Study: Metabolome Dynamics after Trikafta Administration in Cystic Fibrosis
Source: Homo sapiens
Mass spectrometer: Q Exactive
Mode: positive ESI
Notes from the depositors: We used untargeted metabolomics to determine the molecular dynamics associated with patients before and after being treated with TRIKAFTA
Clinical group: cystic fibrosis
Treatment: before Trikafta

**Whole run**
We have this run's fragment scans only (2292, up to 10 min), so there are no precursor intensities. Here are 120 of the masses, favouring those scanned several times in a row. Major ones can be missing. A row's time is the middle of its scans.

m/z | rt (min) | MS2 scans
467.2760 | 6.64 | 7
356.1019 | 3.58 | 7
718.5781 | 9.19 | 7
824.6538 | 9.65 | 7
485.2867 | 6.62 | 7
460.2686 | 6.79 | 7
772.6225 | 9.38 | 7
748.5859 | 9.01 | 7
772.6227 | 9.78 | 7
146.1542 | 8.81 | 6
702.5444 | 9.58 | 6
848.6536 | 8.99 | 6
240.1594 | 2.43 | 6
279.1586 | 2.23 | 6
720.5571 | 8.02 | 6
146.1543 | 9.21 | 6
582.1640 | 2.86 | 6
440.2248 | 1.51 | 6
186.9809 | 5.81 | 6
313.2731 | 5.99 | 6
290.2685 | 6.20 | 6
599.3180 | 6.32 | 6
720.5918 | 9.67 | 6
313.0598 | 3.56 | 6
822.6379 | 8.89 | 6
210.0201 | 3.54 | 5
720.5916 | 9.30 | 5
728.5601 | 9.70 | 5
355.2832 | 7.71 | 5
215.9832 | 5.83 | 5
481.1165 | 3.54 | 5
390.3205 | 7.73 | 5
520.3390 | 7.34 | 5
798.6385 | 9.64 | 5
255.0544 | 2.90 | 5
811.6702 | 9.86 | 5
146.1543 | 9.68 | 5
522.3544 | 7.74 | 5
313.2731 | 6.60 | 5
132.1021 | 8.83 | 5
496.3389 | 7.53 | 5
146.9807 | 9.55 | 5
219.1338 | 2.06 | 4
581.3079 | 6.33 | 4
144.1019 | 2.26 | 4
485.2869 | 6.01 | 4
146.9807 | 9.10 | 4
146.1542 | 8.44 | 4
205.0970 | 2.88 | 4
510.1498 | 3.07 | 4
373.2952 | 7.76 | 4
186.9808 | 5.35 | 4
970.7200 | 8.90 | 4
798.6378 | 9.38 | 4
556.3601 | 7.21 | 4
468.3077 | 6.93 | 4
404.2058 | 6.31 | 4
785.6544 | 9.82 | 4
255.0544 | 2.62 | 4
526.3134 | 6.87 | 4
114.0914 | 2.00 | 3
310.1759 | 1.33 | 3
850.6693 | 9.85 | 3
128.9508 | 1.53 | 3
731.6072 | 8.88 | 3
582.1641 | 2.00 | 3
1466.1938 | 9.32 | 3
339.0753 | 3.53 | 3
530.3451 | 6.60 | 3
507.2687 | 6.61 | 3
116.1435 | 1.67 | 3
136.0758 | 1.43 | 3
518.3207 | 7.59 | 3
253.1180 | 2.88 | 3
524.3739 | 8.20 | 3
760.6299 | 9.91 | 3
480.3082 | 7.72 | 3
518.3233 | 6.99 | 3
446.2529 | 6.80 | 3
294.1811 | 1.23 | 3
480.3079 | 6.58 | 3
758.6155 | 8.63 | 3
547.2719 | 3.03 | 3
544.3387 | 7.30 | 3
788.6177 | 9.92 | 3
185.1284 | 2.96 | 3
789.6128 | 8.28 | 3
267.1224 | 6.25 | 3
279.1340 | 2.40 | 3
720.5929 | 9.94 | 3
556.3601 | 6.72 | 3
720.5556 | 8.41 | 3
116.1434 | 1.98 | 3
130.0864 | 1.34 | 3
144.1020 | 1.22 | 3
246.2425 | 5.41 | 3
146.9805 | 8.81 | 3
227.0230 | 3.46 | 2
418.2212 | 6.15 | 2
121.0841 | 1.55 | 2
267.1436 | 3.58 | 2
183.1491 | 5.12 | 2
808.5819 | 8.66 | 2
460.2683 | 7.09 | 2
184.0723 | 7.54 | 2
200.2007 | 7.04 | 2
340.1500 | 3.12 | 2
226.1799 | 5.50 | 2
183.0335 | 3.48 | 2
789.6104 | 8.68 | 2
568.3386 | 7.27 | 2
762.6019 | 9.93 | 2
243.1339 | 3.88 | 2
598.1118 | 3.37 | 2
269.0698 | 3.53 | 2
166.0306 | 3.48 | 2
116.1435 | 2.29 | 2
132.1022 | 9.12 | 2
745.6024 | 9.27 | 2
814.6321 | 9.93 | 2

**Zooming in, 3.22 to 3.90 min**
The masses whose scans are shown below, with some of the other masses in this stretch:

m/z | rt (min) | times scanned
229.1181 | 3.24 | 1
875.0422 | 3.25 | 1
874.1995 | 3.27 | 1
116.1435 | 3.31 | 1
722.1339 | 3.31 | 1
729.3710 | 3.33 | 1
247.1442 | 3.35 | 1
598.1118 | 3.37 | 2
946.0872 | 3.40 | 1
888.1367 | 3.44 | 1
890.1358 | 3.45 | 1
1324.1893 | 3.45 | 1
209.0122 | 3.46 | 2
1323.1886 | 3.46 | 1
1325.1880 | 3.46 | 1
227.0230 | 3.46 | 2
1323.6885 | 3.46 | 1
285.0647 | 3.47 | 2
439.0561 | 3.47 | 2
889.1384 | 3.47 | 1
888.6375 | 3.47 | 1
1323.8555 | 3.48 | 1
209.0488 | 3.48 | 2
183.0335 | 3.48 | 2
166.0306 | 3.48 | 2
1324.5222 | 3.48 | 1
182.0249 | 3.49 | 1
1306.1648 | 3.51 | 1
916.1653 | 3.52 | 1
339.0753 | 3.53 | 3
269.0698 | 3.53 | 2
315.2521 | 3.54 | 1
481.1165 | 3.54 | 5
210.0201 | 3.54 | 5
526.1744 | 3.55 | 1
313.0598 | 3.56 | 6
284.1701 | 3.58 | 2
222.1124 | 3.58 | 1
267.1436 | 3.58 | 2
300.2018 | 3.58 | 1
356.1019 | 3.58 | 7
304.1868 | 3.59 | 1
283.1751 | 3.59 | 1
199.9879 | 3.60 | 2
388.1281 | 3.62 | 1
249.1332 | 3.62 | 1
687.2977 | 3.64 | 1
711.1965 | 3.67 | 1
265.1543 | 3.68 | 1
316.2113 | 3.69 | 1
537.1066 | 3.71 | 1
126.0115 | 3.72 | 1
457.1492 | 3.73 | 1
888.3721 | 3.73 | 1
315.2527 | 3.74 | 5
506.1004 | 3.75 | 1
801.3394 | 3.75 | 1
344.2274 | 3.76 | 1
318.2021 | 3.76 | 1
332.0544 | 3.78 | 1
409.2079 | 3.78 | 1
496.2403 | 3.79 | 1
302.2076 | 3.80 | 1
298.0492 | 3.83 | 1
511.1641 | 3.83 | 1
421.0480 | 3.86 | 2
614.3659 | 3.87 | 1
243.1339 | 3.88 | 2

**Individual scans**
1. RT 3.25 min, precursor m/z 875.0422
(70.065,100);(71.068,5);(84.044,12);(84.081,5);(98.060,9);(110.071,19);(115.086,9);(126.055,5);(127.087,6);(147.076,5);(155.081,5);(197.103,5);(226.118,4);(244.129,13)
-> By mass alone: 115.086 C5H11N2O+, 84.044 C4H6NO+, 70.065 C4H8N+.

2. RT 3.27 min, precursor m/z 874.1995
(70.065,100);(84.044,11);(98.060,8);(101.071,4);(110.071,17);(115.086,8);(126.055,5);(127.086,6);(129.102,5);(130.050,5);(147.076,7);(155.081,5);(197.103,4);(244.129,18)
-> By mass alone: 115.086 C5H11N2O+, 84.044 C4H6NO+, 70.065 C4H8N+.

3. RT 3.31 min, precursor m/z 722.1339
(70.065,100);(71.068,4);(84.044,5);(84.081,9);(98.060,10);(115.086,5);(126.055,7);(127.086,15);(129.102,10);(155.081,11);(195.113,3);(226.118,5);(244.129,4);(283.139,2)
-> By mass alone: 126.055 C6H8NO2+, 84.081 C5H10N+, 70.065 C4H8N+.

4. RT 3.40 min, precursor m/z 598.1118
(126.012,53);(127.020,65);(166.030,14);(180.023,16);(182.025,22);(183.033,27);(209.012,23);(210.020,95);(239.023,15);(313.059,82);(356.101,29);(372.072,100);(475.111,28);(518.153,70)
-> Precursor loses SO3 to 518.153.

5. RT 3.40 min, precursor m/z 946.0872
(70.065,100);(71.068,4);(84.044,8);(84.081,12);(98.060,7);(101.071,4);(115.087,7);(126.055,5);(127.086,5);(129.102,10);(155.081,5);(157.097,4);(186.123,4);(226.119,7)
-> By mass alone: 115.087 C5H11N2O+, 84.081 C5H10N+, 84.044 C4H6NO+, 70.065 C4H8N+.

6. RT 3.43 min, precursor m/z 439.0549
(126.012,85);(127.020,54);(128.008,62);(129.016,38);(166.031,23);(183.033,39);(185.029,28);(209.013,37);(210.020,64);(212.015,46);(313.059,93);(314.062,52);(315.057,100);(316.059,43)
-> No annotation.

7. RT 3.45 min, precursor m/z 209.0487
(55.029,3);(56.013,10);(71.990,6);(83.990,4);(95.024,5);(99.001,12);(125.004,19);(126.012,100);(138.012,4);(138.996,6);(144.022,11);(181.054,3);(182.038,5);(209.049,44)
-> Composition C8H9N4OS+; not identified further. Confidence 0.99.
Peak assignments: m/z 56.013 C2H2NO+; m/z 71.990 C2H2NS+; m/z 95.024 C4H3N2O+; m/z 99.001 C3H3N2S+; m/z 125.004 C4H3N3S+•; m/z 126.012 C4H4N3S+ loss of C4H5NO; m/z 138.012 C5H4N3S+ loss of C3H5NO; m/z 138.996 C5H3N2OS+ loss of C3H6N2; m/z 144.022 C4H6N3OS+ loss of C4H3N; m/z 182.038 C7H8N3OS+ loss of HCN; m/z 209.049 precursor

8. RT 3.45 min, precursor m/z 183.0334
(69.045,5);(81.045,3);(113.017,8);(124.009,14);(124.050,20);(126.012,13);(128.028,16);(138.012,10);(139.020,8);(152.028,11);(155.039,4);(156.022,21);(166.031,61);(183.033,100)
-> Composition C6H7N4OS+; not identified further. Confidence 1.00.
Peak assignments: m/z 69.045 C3H5N2+; m/z 81.045 C4H5N2+; m/z 113.017 C4H5N2S+ loss of C2H2N2O; m/z 124.009 C5H4N2S+•; m/z 124.050 C5H6N3O+ loss of CHNS; m/z 126.012 C4H4N3S+ loss of C2H3NO; m/z 128.028 C4H6N3S+ loss of C2HNO; m/z 138.012 C5H4N3S+ loss of CH3NO; m/z 139.020 C5H5N3S+•; m/z 155.039 C5H7N4S+ loss of CO; m/z 156.022 C5H6N3OS+ loss of HCN; m/z 166.031 C6H6N4S+•; m/z 183.033 precursor

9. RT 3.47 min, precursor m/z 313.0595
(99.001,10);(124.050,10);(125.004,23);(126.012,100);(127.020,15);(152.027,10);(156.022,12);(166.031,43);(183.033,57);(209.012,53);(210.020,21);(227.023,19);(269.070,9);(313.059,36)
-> Candidate ion formulas, none certain: C11H13N4O5S+, score 0.46.

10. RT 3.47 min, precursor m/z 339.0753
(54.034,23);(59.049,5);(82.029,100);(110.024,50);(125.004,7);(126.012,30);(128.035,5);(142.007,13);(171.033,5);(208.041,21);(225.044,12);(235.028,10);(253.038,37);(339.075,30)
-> Composition C13H15N4O5S+; not identified further. This ion alone may not settle the call. Confidence 0.91.
Peak assignments: m/z 54.034 C3H4N+; m/z 59.049 C3H7O+; m/z 82.029 C4H4NO+; m/z 110.024 C5H4NO2+; m/z 126.012 C4H4N3S+; m/z 128.035 C5H6NO3+; m/z 142.007 C4H4N3OS+; m/z 171.033 C5H7N4OS+; m/z 225.044 C8H9N4O2S+; m/z 235.028 C9H7N4O2S+; m/z 253.038 C9H9N4O3S+ loss of C4H6O2; m/z 339.075 precursor

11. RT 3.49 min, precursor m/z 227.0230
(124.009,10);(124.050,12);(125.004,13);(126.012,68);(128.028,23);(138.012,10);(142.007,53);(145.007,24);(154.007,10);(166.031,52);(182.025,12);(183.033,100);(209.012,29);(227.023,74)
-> Composition C7H7N4O3S+; not identified further. Confidence 0.99.
Peak assignments: m/z 124.050 C5H6N3O+; m/z 125.004 C4H3N3S+•; m/z 126.012 C4H4N3S+; m/z 128.028 C4H6N3S+ loss of C3HNO3; m/z 138.012 C5H4N3S+ loss of C2H3NO3; m/z 142.007 C4H4N3OS+ loss of C3H3NO2; m/z 145.007 C4H5N2O2S+ loss of C3H2N2O; m/z 154.007 C5H4N3OS+ loss of C2H3NO2; m/z 166.031 C6H6N4S+•; m/z 182.025 C6H6N4OS+•; m/z 183.033 C6H7N4OS+ loss of CO2; m/z 209.012 C7H5N4O2S+ loss of H2O; m/z 227.023 precursor

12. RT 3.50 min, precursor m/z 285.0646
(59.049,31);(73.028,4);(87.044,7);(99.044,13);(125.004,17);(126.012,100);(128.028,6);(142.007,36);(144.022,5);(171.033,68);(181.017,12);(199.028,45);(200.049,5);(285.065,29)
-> Ion C10H13N4O4S+, likely [M+H]+ of C10H12N4O4S; structure open. Confidence 0.77.
Peak assignments: m/z 59.049 C3H7O+; m/z 87.044 C4H7O2+; m/z 99.044 C5H7O2+; m/z 125.004 C4H3N3S+•; m/z 126.012 C4H4N3S+; m/z 128.028 C4H6N3S+; m/z 142.007 C4H4N3OS+; m/z 144.022 C4H6N3OS+; m/z 171.033 C5H7N4OS+; m/z 181.017 C6H5N4OS+; m/z 199.028 C6H7N4O2S+ loss of C4H6O2; m/z 200.049 C7H10N3O2S+ loss of C3H3NO2; m/z 285.065 precursor

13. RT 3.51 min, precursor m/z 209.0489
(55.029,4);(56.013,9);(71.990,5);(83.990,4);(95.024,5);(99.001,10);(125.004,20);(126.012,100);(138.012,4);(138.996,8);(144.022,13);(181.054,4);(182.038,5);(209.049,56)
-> Composition C8H9N4OS+; not identified further. Confidence 0.99.
Peak assignments: m/z 56.013 C2H2NO+; m/z 71.990 C2H2NS+; m/z 83.990 C3H2NS+; m/z 95.024 C4H3N2O+; m/z 99.001 C3H3N2S+; m/z 125.004 C4H3N3S+•; m/z 126.012 C4H4N3S+ loss of C4H5NO; m/z 138.012 C5H4N3S+ loss of C3H5NO; m/z 138.996 C5H3N2OS+ loss of C3H6N2; m/z 144.022 C4H6N3OS+ loss of C4H3N; m/z 182.038 C7H8N3OS+ loss of HCN; m/z 209.049 precursor

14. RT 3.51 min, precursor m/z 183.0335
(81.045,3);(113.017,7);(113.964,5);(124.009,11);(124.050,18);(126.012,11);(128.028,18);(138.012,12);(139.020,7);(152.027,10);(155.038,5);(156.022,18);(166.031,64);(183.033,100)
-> Composition C6H7N4OS+; not identified further. Confidence 1.00.
Peak assignments: m/z 81.045 C4H5N2+; m/z 113.017 C4H5N2S+ loss of C2H2N2O; m/z 124.009 C5H4N2S+•; m/z 124.050 C5H6N3O+ loss of CHNS; m/z 126.012 C4H4N3S+ loss of C2H3NO; m/z 128.028 C4H6N3S+ loss of C2HNO; m/z 138.012 C5H4N3S+ loss of CH3NO; m/z 139.020 C5H5N3S+•; m/z 155.038 C5H7N4S+ loss of CO; m/z 156.022 C5H6N3OS+ loss of HCN; m/z 166.031 C6H6N4S+•; m/z 183.033 precursor

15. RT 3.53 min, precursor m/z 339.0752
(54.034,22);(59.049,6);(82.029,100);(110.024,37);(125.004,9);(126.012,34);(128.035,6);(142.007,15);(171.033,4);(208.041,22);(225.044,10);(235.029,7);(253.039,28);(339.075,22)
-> Composition C13H15N4O5S+; not identified further. This ion alone may not settle the call. Confidence 0.91.
Peak assignments: m/z 54.034 C3H4N+; m/z 59.049 C3H7O+; m/z 82.029 C4H4NO+; m/z 110.024 C5H4NO2+; m/z 126.012 C4H4N3S+; m/z 128.035 C5H6NO3+; m/z 142.007 C4H4N3OS+; m/z 225.044 C8H9N4O2S+; m/z 235.029 C9H7N4O2S+; m/z 253.039 C9H9N4O3S+ loss of C4H6O2; m/z 339.075 precursor

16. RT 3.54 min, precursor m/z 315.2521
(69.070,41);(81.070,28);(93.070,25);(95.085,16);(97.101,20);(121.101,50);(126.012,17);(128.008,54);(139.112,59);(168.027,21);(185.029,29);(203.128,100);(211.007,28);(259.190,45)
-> Tentatively Dibutyl sebacate, CCCCOC(=O)CCCCCCCCC(=O)OCCCC (C18H34O4, [M+H]+). Confidence 0.58. Likely class: Fatty Acyls.
Peak assignments: m/z 69.070 C5H9+; m/z 81.070 C6H9+; m/z 93.070 C7H9+; m/z 95.085 C7H11+; m/z 97.101 C7H13+; m/z 121.101 C9H13+; m/z 139.112 C9H15O+; m/z 203.128 C10H19O4+; m/z 259.190 C14H27O4+ loss of C4H8
Chance of each structure for C18H34O4 [M+H]+: Dibutyl sebacate, CCCCOC(=O)CCCCCCCCC(=O)OCCCC (58%); 1-O-butyl 10-O-(2-methylpropyl) decanedioate, CCCCOC(=O)CCCCCCCCC(=O)OCC(C)C (13%); 10-O-butan-2-yl 1-O-butyl decanedioate, CCCCOC(=O)CCCCCCCCC(=O)OC(C)CC (10%); 10-octoxy-10-oxodecanoic acid, CCCCCCCCOC(=O)CCCCCCCCC(=O)O (4%); 1-O-ethyl 10-O-hexyl decanedioate, CCCCCCOC(=O)CCCCCCCCC(=O)OCC (4%); other (11%)

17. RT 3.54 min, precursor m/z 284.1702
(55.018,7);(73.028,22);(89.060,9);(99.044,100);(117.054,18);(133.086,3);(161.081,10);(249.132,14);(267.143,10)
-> Composition C11H26NO7+; not identified further. Confidence 1.00.
Peak assignments: m/z 55.018 C3H3O+; m/z 73.028 C3H5O2+; m/z 89.060 C4H9O2+; m/z 99.044 C5H7O2+; m/z 117.054 C5H9O3+; m/z 249.132 C11H21O6+ loss of H2O + NH3; m/z 267.143 C11H23O7+ loss of NH3

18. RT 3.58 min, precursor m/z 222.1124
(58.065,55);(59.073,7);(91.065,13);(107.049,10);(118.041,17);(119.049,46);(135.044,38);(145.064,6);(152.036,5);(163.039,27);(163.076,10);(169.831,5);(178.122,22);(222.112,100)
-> Composition C12H16NO3+; not identified further. Confidence 1.00.
Peak assignments: m/z 58.065 C3H8N+; m/z 107.049 C7H7O+; m/z 118.041 C8H6O+•; m/z 119.049 C8H7O+; m/z 135.044 C8H7O2+ loss of C4H9NO; m/z 145.064 C10H9O+ loss of C2H7NO2; m/z 163.039 C9H7O3+ loss of C3H9N; m/z 163.076 C10H11O2+ loss of C2H5NO; m/z 178.122 C11H16NO+ loss of CO2; m/z 222.112 precursor

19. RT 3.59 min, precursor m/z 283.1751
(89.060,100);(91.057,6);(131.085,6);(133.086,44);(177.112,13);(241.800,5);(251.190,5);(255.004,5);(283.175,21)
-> [M+H]+ of C12H26O7, probably Hexaethylene glycol, OCCOCCOCCOCCOCCOCCO. Confidence 0.81.
Peak assignments: m/z 89.060 C4H9O2+ from *CCOCCO; m/z 131.085 C10H11+; m/z 133.086 C6H13O3+ from *CCOCCOCCO; m/z 177.112 C8H17O4+ from *CCOCCOCCOCCO; m/z 283.175 precursor
Chance of each structure for C12H26O7 [M+H]+: Hexaethylene glycol, OCCOCCOCCOCCOCCOCCO (81%); other (19%)

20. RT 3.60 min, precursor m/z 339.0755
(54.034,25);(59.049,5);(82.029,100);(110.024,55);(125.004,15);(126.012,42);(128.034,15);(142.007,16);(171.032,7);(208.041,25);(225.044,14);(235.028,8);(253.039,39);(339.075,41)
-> Composition C13H15N4O5S+; not identified further. This ion alone may not settle the call. Confidence 0.91.
Peak assignments: m/z 54.034 C3H4N+; m/z 59.049 C3H7O+; m/z 82.029 C4H4NO+; m/z 110.024 C5H4NO2+; m/z 125.004 C4H3N3S+•; m/z 126.012 C4H4N3S+; m/z 128.034 C5H6NO3+; m/z 142.007 C4H4N3OS+; m/z 225.044 C8H9N4O2S+; m/z 235.028 C9H7N4O2S+; m/z 253.039 C9H9N4O3S+ loss of C4H6O2; m/z 339.075 precursor

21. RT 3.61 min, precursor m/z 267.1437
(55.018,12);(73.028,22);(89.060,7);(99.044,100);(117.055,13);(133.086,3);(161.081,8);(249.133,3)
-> Ion C11H23O7+, likely [M+H]+ of C11H22O7; structure open. Confidence 0.99.
Peak assignments: m/z 55.018 C3H3O+; m/z 73.028 C3H5O2+; m/z 89.060 C4H9O2+; m/z 99.044 C5H7O2+; m/z 117.055 C5H9O3+; m/z 161.081 C7H13O4+
Chance of each structure for C11H22O7 [M+H]+: O=C(O)CCOCCOCCOCCOCCO (in silico) (4%); O=C(CCO)OCCOCCOCCOCCO (in silico) (3%); O=C(CCOCCO)OCCOCCOCCO (in silico) (3%); other (90%)

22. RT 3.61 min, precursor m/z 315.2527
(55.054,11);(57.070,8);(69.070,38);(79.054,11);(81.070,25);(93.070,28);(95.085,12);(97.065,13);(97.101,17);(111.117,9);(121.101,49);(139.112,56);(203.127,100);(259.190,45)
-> [M+H]+, C18H34O4, CCCCOC(=O)CCCCCCCCC(=O)OCCCC, Dibutyl sebacate [level 2]. Compound class: Lipids and lipid-like molecules / Fatty Acyls.
Peak assignments: m/z 55.054 C4H7+; m/z 57.070 C4H9+ from *CCCC; m/z 69.070 C5H9+; m/z 79.054 C6H7+; m/z 81.070 C6H9+; m/z 93.070 C7H9+; m/z 95.085 C7H11+; m/z 97.065 C6H9O+; m/z 97.101 C7H13+; m/z 111.117 C8H15+; m/z 121.101 C9H13+; m/z 139.112 C9H15O+; m/z 203.127 C10H19O4+; m/z 259.190 C14H27O4+ from *OC(=O)CCCCCCCCC(=O)OCCCC

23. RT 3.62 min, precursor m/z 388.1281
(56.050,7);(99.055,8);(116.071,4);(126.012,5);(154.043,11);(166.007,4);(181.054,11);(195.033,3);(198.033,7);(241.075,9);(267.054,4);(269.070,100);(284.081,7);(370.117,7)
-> Ion C14H22N5O6S+, likely [M+H]+ of C14H21N5O6S; structure open. Confidence 0.80.
Peak assignments: m/z 56.050 C3H6N+; m/z 99.055 C4H7N2O+; m/z 116.071 C5H10NO2+; m/z 126.012 C4H4N3S+; m/z 154.043 C6H8N3S+; m/z 166.007 C6H4N3OS+; m/z 181.054 C7H9N4S+; m/z 198.033 C7H8N3O2S+; m/z 267.054 C10H11N4O3S+; m/z 269.070 C10H13N4O3S+; m/z 284.081 C10H14N5O3S+; m/z 370.117 C14H20N5O5S+ loss of H2O

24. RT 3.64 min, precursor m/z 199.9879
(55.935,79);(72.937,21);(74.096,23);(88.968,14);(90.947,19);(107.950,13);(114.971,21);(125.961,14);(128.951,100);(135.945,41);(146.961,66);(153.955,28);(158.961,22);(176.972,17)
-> Reads as inorganic or metal-containing ion. Confidence 0.80.

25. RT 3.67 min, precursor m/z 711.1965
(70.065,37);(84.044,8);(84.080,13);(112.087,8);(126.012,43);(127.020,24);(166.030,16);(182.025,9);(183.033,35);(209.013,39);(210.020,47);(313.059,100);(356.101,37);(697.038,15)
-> Tentatively CC1NC(=O)C1NC(=O)C(=NOC(C)(C)C(=O)O)c1csc(N)n1 (C13H17N5O5S, [2M+H]+). Confidence 0.58. Likely class: Lactams. This ion alone may not settle the call.
Peak assignments: m/z 70.065 C4H8N+; m/z 84.044 C4H6NO+; m/z 84.080 C5H10N+; m/z 112.087 C5H10N3+; m/z 126.012 C4H4N3S+; m/z 127.020 C4H5N3S+•; m/z 183.033 C6H7N4OS+

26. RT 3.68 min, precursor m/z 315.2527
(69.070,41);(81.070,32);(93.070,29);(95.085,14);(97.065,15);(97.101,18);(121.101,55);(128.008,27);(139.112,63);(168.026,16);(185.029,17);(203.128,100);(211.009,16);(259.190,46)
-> [M+H]+, C18H34O4, CCCCOC(=O)CCCCCCCCC(=O)OCCCC, Dibutyl sebacate [level 2].
Peak assignments: m/z 69.070 C5H9+; m/z 81.070 C6H9+; m/z 93.070 C7H9+; m/z 95.085 C7H11+; m/z 97.065 C6H9O+; m/z 97.101 C7H13+; m/z 121.101 C9H13+; m/z 139.112 C9H15O+; m/z 203.128 C10H19O4+; m/z 259.190 C14H27O4+ from *OC(=O)CCCCCCCCC(=O)OCCCC

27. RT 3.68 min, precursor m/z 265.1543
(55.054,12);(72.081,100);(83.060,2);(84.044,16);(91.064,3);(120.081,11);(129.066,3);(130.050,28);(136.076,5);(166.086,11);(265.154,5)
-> [M+H]+ of C14H20N2O3; probably Valylphenylalanine, CC(C)C(N)C(=O)NC(Cc1ccccc1)C(=O)O or a near isomer. Confidence 0.72. Likely class: Carboxylic acids and derivatives.
Peak assignments: m/z 55.054 C4H7+; m/z 72.081 C4H10N+; m/z 84.044 C4H6NO+; m/z 120.081 C8H10N+; m/z 130.050 C5H8NO3+; m/z 136.076 C8H10NO+; m/z 166.086 C9H12NO2+ loss of C5H9NO; m/z 265.154 precursor

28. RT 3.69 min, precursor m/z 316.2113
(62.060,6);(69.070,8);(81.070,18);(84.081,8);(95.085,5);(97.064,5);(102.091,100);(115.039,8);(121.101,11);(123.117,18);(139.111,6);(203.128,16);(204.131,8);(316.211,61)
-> Ion C16H30NO5+, likely [M+H]+ of C16H29NO5; structure open. Confidence 0.85.
Peak assignments: m/z 62.060 C2H8NO+; m/z 69.070 C5H9+; m/z 81.070 C6H9+; m/z 84.081 C5H10N+; m/z 95.085 C7H11+; m/z 97.064 C6H9O+; m/z 102.091 C5H12NO+; m/z 115.039 C5H7O3+; m/z 121.101 C9H13+; m/z 123.117 C9H15+; m/z 139.111 C9H15O+; m/z 203.128 C10H19O4+; m/z 316.211 precursor

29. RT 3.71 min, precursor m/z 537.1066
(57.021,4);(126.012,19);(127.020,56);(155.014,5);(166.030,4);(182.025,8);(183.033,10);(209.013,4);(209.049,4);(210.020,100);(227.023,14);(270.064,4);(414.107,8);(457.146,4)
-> Ion formula probably C18H21N10O6S2+. Confidence 0.64.
Peak assignments: m/z 126.012 C4H4N3S+; m/z 127.020 C4H5N3S+•; m/z 183.033 C6H7N4OS+; m/z 209.013 C7H5N4O2S+; m/z 414.107 C16H16N9O3S+
Chance of each structure for C18H20N10O6S2 [M+H]+: CON=C(C(=O)NC1C(=O)N2C(C(=O)NCC(=O)O)=C(Cn3nnc(C)n3)CSC12)c1csc(N)n1 (in silico) (12%); CON=C(C(=O)NC1C(=O)N2C(C(=O)NCC(=O)O)C(Cn3nnc(C)n3)=CSC12)c1csc(N)n1 (in silico) (4%); other (84%)

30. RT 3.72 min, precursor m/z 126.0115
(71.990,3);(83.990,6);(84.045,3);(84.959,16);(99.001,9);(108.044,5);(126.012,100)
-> Precursor loses HCN to 99.001.

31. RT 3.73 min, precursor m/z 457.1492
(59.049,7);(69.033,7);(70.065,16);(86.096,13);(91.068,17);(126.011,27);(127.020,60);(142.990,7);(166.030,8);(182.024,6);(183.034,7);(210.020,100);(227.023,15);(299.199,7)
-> By mass alone: 86.096 C5H12N+, 70.065 C4H8N+, 59.049 C3H7O+.

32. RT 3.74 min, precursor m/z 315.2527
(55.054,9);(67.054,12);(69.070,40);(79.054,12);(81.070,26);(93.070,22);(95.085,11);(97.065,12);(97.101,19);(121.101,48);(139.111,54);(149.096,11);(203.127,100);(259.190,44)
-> Putatively Dibutyl sebacate (C18H34O4, [M+H]+): CCCCOC(=O)CCCCCCCCC(=O)OCCCC. Belongs to Fatty Acyls.
Peak assignments: m/z 55.054 C4H7+; m/z 67.054 C5H7+; m/z 69.070 C5H9+; m/z 79.054 C6H7+; m/z 81.070 C6H9+; m/z 93.070 C7H9+; m/z 95.085 C7H11+; m/z 97.065 C6H9O+; m/z 97.101 C7H13+; m/z 121.101 C9H13+; m/z 139.111 C9H15O+; m/z 149.096 C10H13O+; m/z 203.127 C10H19O4+; m/z 259.190 C14H27O4+ from *OC(=O)CCCCCCCCC(=O)OCCCC

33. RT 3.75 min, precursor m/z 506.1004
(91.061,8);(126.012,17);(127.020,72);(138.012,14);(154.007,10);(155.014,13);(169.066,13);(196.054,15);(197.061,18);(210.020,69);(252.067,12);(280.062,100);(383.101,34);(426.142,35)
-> Ion formula probably C18H20N9O5S2+. Confidence 0.56.
Peak assignments: m/z 126.012 C4H4N3S+; m/z 127.020 C4H5N3S+•; m/z 138.012 C5H4N3S+; m/z 154.007 C5H4N3OS+; m/z 155.014 C5H5N3OS+•; m/z 169.066 C7H11N3S+•; m/z 196.054 C8H10N3OS+; m/z 197.061 C6H9N6S+; m/z 426.142 C18H20N9O2S+ loss of SO3

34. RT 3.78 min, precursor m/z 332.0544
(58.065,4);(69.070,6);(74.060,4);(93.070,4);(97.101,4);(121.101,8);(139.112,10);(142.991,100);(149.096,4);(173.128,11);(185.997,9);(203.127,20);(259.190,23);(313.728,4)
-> By mass alone: 121.101 C9H13+, 69.070 C5H9+. Candidate ion formulas, none certain: C11H14N3O7S+, score 0.41.

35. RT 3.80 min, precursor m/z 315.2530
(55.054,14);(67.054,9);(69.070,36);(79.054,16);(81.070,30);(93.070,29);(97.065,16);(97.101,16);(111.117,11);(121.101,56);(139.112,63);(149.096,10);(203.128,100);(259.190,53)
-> C18H34O4, seen as [M+H]+. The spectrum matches Dibutyl sebacate, C(CCCCCCCC(=O)OCCCC)C(=O)OCCCC (MSI level 2). Compound class: Lipids and lipid-like molecules > Fatty Acyls.
Peak assignments: m/z 55.054 C4H7+; m/z 67.054 C5H7+; m/z 69.070 C5H9+; m/z 79.054 C6H7+; m/z 81.070 C6H9+; m/z 93.070 C7H9+; m/z 97.065 C6H9O+; m/z 97.101 C7H13+; m/z 111.117 C8H15+; m/z 121.101 C9H13+; m/z 139.112 C9H15O+; m/z 149.096 C10H13O+; m/z 203.128 C10H19O4+; m/z 259.190 C14H27O4+ from *OC(=O)CCCCCCCCC(=O)OCCCC

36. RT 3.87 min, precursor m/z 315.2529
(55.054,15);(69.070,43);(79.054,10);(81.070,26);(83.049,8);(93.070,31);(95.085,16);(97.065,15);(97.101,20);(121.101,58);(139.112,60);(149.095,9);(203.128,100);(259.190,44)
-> Putatively Dibutyl sebacate (C18H34O4, [M+H]+): CCCCOC(=O)CCCCCCCCC(=O)OCCCC Regioisomers cannot be ruled out by MS2.
Peak assignments: m/z 55.054 C4H7+; m/z 69.070 C5H9+; m/z 79.054 C6H7+; m/z 81.070 C6H9+; m/z 83.049 C5H7O+; m/z 93.070 C7H9+; m/z 95.085 C7H11+; m/z 97.065 C6H9O+; m/z 97.101 C7H13+; m/z 121.101 C9H13+; m/z 139.112 C9H15O+; m/z 149.095 C10H13O+; m/z 203.128 C10H19O4+; m/z 259.190 C14H27O4+ from *OC(=O)CCCCCCCCC(=O)OCCCC

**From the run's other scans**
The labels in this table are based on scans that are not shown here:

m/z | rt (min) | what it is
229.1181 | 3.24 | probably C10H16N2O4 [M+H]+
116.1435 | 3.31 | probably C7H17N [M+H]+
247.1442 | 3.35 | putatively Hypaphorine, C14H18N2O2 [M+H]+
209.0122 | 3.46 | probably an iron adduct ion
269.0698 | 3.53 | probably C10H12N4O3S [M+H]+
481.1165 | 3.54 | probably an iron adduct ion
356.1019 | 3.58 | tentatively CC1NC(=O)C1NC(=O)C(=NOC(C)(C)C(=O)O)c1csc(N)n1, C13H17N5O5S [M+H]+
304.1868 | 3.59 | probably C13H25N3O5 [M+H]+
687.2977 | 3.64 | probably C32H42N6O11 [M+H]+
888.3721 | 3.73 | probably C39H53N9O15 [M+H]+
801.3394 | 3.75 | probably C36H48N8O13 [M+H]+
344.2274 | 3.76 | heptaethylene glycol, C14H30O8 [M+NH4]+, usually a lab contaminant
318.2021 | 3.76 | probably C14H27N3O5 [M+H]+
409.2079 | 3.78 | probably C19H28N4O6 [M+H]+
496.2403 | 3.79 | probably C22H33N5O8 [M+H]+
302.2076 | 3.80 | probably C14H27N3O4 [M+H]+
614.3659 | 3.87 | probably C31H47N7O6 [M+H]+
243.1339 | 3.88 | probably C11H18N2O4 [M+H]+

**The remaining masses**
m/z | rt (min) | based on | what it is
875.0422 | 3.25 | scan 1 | not assigned
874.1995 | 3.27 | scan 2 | not assigned
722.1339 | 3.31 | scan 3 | not assigned
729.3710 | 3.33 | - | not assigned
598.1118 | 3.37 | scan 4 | not assigned
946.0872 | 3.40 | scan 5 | not assigned
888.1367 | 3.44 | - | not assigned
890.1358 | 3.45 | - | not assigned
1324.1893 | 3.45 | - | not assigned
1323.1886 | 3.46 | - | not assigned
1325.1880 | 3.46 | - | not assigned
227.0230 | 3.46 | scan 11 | C7H7N4O3S+
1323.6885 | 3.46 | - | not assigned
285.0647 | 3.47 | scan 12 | probably C10H12N4O4S [M+H]+
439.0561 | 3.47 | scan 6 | not assigned
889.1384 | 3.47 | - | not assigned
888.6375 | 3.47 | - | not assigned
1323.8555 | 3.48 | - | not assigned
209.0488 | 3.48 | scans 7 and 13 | C8H9N4OS+
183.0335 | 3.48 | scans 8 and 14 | C6H7N4OS+
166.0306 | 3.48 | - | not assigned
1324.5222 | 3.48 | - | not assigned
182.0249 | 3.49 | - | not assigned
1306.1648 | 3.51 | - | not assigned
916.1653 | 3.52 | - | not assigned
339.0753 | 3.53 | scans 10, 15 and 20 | probably C13H15N4O5S+
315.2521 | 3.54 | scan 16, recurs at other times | tentatively Dibutyl sebacate, C18H34O4 [M+H]+, usually a lab contaminant (perhaps background, or a peak's tail)
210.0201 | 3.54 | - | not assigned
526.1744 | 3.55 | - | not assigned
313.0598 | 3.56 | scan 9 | not assigned
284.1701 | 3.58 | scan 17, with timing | probably [M+NH4]+ of the molecule that gives 267.1436 (C11H22O7)
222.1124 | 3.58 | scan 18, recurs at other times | C12H16NO3+ (perhaps background, or a peak's tail)
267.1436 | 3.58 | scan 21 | probably C11H22O7 [M+H]+
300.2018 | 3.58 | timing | probably [M+NH4]+ of the molecule that gives 283.1751 (likely Hexaethylene glycol), usually a lab contaminant
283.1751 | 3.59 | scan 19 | likely Hexaethylene glycol, C12H26O7 [M+H]+, usually a lab contaminant
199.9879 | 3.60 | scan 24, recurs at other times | probably an inorganic or metal-containing ion (perhaps background, or a peak's tail)
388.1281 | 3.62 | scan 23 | probably C14H21N5O6S [M+H]+
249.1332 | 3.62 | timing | probably [M+H-H2O]+ of the molecule that gives 267.1436 (C11H22O7)
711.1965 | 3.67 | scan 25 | tentatively CC1NC(=O)C1NC(=O)C(=NOC(C)(C)C(=O)O)c1csc(N)n1, C13H17N5O5S [2M+H]+
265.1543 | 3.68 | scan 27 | likely Valylphenylalanine or an isomer, C14H20N2O3 [M+H]+
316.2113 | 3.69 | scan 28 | probably C16H29NO5 [M+H]+
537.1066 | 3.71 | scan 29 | tentatively C18H21N10O6S2+
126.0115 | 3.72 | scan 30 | not assigned
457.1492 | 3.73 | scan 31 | not assigned
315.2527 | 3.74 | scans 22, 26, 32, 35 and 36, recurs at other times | putatively Dibutyl sebacate, C18H34O4 [M+H]+, usually a lab contaminant (perhaps background, or a peak's tail)
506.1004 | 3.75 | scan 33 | tentatively C18H20N9O5S2+
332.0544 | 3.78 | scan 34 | not assigned
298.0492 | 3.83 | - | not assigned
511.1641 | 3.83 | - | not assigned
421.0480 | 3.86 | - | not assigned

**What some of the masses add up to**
- At 3.58 min, 3 masses probably come from one molecule, C11H22O7: 267.1436 [M+H]+, 284.1701 [M+NH4]+ and 249.1332 [M+H-H2O]+.
- At 3.59 min, 2 masses probably come from one molecule, likely Hexaethylene glycol (C12H26O7), usually a lab contaminant: 283.1751 [M+H]+ and 300.2018 [M+NH4]+.